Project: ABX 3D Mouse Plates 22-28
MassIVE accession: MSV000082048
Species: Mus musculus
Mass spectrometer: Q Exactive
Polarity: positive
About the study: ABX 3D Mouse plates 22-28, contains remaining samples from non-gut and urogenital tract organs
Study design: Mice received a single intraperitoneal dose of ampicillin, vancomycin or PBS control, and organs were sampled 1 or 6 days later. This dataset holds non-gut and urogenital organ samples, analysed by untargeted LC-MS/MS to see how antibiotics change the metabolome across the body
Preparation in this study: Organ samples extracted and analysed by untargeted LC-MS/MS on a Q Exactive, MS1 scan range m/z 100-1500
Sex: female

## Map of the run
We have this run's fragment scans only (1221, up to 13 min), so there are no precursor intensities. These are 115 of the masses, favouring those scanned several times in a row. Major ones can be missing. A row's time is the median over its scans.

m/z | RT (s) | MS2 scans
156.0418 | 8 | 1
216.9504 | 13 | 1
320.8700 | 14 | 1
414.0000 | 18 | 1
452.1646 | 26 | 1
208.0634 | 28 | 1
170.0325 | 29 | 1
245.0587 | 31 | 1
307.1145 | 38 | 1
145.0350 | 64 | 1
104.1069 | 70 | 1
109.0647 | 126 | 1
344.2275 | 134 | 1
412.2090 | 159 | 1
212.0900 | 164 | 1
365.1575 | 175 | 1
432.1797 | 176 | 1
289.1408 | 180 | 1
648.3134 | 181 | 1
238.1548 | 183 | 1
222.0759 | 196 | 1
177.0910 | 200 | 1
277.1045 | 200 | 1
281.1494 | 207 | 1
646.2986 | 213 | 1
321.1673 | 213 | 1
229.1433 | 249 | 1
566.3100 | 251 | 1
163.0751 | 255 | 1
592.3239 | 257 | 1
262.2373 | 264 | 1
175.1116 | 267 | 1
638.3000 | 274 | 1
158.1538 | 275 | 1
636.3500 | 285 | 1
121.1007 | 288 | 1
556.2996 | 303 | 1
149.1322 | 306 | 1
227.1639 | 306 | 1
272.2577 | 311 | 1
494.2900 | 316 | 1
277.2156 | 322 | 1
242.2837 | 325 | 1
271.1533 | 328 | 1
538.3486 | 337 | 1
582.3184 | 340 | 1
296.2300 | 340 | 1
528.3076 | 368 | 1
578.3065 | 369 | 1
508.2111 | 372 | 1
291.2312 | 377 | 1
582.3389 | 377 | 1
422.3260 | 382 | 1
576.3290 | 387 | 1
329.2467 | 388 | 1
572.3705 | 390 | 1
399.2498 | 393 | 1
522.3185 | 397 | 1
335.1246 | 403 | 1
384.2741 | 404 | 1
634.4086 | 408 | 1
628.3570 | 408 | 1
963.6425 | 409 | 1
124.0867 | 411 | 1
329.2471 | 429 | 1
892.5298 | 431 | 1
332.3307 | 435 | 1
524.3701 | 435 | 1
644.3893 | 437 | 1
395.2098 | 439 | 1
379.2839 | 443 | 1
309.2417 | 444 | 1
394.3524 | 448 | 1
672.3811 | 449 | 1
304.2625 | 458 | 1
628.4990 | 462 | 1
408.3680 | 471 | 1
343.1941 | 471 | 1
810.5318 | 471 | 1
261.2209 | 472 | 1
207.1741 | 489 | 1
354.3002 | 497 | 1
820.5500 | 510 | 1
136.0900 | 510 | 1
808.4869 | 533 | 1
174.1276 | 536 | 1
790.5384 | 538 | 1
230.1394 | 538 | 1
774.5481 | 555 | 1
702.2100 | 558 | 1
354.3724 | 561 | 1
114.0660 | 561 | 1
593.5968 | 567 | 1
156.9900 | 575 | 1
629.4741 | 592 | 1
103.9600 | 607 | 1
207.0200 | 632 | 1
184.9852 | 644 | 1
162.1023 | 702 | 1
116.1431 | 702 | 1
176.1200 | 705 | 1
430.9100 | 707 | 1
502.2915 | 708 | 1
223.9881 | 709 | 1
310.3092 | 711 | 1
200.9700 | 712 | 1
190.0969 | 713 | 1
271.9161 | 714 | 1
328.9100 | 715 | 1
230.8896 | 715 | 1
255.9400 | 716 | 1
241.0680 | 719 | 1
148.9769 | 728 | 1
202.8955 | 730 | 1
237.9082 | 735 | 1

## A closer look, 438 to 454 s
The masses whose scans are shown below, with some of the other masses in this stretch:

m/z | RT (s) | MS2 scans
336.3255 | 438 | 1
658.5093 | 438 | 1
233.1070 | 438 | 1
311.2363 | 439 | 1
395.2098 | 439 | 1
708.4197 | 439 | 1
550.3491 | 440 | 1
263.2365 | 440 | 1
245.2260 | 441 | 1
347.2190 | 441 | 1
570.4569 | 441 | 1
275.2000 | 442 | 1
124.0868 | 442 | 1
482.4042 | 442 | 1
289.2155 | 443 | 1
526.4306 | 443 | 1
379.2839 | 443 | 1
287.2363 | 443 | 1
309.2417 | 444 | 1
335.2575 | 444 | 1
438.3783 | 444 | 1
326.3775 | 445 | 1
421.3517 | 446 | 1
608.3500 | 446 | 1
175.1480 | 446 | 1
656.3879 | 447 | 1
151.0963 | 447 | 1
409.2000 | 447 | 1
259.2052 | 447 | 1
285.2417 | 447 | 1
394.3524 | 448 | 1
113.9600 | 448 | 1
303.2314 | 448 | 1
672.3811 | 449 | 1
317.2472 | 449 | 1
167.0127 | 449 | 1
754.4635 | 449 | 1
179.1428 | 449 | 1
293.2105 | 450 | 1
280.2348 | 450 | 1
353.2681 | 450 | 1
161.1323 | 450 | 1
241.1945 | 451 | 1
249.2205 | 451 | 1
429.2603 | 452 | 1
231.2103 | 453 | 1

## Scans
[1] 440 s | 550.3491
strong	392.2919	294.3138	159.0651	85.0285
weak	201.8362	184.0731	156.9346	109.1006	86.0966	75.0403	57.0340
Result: Assigned product ions: 159.0651 C7H11O4+, 85.0285 C4H5O2+. A weak lead: PE O-22:2;O, C27H52NO8P, [M+H]+. Estimated probability 0.84.

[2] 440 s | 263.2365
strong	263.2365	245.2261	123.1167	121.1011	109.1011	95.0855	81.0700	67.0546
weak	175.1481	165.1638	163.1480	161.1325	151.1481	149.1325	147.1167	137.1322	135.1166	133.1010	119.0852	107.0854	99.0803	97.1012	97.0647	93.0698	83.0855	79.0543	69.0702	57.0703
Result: Mass differences fit H2O to 245.2261. The ion is C18H31O+. Estimated probability 1.00. Class: Fatty Acyls.

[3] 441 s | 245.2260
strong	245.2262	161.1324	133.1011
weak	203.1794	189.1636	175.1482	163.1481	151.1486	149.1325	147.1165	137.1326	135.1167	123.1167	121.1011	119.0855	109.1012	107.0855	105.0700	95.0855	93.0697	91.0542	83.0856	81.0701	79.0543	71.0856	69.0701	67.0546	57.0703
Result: The ion is C18H29+. Estimated probability 1.00.

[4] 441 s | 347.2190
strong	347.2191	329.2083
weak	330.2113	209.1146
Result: Mass differences fit H2O to 329.2083. Assigned product ions: 329.2083 C19H30NaO3+, 209.1146 C10H18NaO3+. C19H32NaO4+; most likely C19H32O4 as [M+Na]+. No structure assigned. Estimated probability 0.81.

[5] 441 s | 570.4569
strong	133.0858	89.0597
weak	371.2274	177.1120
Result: C29H64NO9+; most likely C29H60O9 as [M+NH4]+. No structure assigned. Estimated probability 0.96. Class: Organooxygen compounds.
Ranked candidates for C29H60O9 [M+NH4]+:
  CCCCCCCCCCCC(C)OCCOCCOCCOCCOCCOCCOCCOCCO: 0.26
  CCCCCCCCCCCCCOCCOCCOCCOCCOCCOCCOCCOCCO: 0.14
  CCCCCCCCCCC(CC)OCCOCCOCCOCCOCCOCCOCCOCCO (in silico): 0.04
  CCCCCCC(CCCCCC)OCCOCCOCCOCCOCCOCCOCCOCCO (in silico): 0.03
  something else: 0.53

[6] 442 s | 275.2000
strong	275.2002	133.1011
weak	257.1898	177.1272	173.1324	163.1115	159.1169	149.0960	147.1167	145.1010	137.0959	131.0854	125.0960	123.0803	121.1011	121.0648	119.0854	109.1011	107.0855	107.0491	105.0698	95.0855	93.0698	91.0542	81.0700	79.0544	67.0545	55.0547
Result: The ion is C18H27O2+. Estimated probability 1.00. Class: Fatty Acyls.

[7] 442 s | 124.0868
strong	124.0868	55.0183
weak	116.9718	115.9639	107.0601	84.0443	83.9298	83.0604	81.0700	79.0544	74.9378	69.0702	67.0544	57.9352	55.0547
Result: Mass differences fit NH3 to 107.0601. C6H10N3+; most likely C6H9N3 as [M+H]+. No structure assigned.

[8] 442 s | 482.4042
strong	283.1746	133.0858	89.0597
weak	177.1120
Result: C25H56NO7+; most likely C25H52O7 as [M+NH4]+. No structure assigned. Estimated probability 0.92. Class: Organooxygen compounds.
Ranked candidates for C25H52O7 [M+NH4]+:
  CCCCCCCCCCCCCOCCOCCOCCOCCOCCOCCO: 0.28
  CCCCCCCCCCCC(C)OCCOCCOCCOCCOCCOCCO (in silico): 0.06
  something else: 0.66

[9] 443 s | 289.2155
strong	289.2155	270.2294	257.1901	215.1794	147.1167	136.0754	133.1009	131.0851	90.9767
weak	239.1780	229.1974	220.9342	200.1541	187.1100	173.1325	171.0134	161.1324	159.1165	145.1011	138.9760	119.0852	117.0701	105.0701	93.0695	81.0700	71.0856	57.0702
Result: Mass differences fit CH4O to 257.1901. Ion formula probably C19H29O2+. Estimated probability 0.81.

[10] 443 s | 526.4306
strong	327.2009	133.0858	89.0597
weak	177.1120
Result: C27H60NO8+; most likely C27H56O8 as [M+NH4]+. No structure assigned. Estimated probability 0.99. Class: Organooxygen compounds.
Ranked candidates for C27H56O8 [M+NH4]+:
  CCCCCCCCCCCCCOCCOCCOCCOCCOCCOCCOCCO: 0.19
  CCCCCCCCCCCC(C)OCCOCCOCCOCCOCCOCCOCCO (in silico): 0.10
  something else: 0.71

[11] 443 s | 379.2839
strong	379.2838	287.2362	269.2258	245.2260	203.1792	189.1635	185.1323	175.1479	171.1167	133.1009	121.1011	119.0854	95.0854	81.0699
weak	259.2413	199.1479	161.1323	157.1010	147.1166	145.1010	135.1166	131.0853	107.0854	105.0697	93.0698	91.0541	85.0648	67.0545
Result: Assigned ions: 287.2362 C20H31O+, 269.2258 C20H29+, 203.1792 C15H23+. C23H39O4+; most likely C23H38O4 as [M+H]+. No structure assigned. Estimated probability 0.99. Class: Glycerolipids.

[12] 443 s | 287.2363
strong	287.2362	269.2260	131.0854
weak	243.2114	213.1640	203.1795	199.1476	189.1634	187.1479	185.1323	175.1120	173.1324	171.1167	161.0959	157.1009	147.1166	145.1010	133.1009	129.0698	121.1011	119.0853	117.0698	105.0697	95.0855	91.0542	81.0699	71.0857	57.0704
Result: The ion is C20H31O+. Estimated probability 1.00.

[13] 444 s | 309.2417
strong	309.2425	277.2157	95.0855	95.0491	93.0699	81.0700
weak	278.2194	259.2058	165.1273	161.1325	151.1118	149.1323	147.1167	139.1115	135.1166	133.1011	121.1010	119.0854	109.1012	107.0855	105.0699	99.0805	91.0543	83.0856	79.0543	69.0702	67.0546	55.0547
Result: Mass differences fit CH4O to 277.2157. Fragment formulas: 277.2157 C18H29O2+, 81.0700 C6H9+. Likely the lipid FA 18:3;O methyl ester (C19H32O3, [M+H]+). Estimated probability 0.73.

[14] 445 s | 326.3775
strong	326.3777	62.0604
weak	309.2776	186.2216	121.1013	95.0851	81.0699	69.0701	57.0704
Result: The ion is C22H48N+. A better scan would help confirm this.

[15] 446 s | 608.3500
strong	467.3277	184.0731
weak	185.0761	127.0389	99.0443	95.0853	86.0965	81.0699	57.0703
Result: Low-mass fragments fit 127.0389 C6H7O3+, 99.0443 C5H7O2+, 95.0853 C7H11+, 86.0965 C5H12N+, 81.0699 C6H9+. No formula scored well. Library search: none.

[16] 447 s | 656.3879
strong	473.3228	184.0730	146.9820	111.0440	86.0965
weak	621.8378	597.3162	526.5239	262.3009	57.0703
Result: Mass differences fit C3H9N to 597.3162. Ion formula probably C32H60NNaO9P+. Estimated probability 0.84. Class: Glycerophospholipids.

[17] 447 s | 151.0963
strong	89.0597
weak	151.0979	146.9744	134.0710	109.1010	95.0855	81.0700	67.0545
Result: Likely Triethylene glycol, OCCOCCOCCO (C6H14O4, [M+H]+). Estimated probability 0.79. Class: Organooxygen compounds.
Ranked candidates for C6H14O4 [M+H]+:
  Triethylene glycol, OCCOCCOCCO: 0.79
  something else: 0.21

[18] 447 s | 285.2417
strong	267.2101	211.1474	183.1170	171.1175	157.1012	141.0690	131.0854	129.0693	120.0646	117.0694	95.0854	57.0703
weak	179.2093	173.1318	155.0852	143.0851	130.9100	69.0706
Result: Ion formula probably C17H33O3+. A better scan would help confirm this.

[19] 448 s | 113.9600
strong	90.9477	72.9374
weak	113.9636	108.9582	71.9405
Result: Reads as inorganic or metal-containing ion. Estimated probability 0.80.

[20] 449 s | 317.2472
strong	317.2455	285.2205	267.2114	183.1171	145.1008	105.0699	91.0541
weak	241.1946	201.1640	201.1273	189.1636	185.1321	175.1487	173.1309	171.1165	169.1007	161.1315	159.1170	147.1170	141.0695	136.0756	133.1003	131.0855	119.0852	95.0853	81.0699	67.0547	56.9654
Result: Mass differences fit CH4O to 285.2205. Assigned product ions: 145.1008 C11H13+, 91.0541 C7H7+. C21H33O2+; most likely C21H32O2 as [M+H]+. No structure assigned. Estimated probability 0.72. Class: Fatty Acyls.

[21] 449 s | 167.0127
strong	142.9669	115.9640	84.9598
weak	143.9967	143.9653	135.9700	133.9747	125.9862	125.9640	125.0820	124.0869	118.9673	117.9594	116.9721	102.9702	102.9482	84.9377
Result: Reads as inorganic or metal-containing ion. Estimated probability 0.80.

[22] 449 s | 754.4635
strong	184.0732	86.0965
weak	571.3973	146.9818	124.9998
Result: Ion formula probably C38H70NNaO10P+. Estimated probability 0.42.

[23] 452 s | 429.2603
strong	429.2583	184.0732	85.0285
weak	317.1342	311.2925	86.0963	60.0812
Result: Low-mass fragments fit 86.0963 C5H12N+, 85.0285 C4H5O2+, 60.0812 C3H10N+. Possible markers: 85.0285 (the acylcarnitine marker). No formula scored well. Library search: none.

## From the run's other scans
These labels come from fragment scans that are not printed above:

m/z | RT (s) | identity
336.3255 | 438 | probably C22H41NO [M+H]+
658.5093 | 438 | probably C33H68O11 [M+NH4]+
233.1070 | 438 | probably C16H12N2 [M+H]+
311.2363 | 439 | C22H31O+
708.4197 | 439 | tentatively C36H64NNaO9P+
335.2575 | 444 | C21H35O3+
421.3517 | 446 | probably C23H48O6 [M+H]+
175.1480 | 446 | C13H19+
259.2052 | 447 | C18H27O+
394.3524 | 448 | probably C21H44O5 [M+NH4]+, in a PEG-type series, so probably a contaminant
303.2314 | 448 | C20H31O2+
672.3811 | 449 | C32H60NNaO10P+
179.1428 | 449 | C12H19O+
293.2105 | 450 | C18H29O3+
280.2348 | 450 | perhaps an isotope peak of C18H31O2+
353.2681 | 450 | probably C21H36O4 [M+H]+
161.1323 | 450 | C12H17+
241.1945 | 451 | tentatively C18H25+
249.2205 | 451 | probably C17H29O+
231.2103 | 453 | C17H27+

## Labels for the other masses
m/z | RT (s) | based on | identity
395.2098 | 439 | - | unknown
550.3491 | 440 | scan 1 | tentatively PE O-22:2;O, C27H52NO8P [M+H]+
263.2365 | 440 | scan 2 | C18H31O+
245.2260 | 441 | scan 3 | C18H29+
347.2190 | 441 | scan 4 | probably C19H32O4 [M+Na]+
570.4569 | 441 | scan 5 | probably C29H60O9 [M+NH4]+, in a PEG-type series, so probably a contaminant
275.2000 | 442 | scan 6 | C18H27O2+
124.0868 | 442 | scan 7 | probably C6H9N3 [M+H]+
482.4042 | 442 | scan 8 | probably C25H52O7 [M+NH4]+, in a PEG-type series, so probably a contaminant
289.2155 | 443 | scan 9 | tentatively C19H29O2+
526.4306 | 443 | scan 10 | probably C27H56O8 [M+NH4]+, in a PEG-type series, so probably a contaminant
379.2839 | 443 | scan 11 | probably C23H38O4 [M+H]+
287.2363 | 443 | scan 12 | C20H31O+
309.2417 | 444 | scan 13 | likely FA 18:3;O methyl ester, C19H32O3 [M+H]+
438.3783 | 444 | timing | probably [M+NH4]+ of the molecule that gives 421.3517 (C23H48O6)
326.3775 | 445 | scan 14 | probably C22H48N+
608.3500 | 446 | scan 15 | unknown
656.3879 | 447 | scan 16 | tentatively C32H60NNaO9P+
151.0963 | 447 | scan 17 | likely Triethylene glycol, C6H14O4 [M+H]+, usually a lab contaminant
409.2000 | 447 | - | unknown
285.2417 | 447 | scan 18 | tentatively C17H33O3+
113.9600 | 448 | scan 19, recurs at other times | probably an inorganic or metal-containing ion (perhaps background, or a peak's tail)
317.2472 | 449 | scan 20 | probably C21H32O2 [M+H]+
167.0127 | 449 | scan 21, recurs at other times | probably an inorganic or metal-containing ion (perhaps background, or a peak's tail)
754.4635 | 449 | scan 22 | tentatively C38H70NNaO10P+
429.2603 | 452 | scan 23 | unknown

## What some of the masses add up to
- At 446 s, 2 masses probably come from one molecule, C23H48O6: 421.3517 [M+H]+ and 438.3783 [M+NH4]+.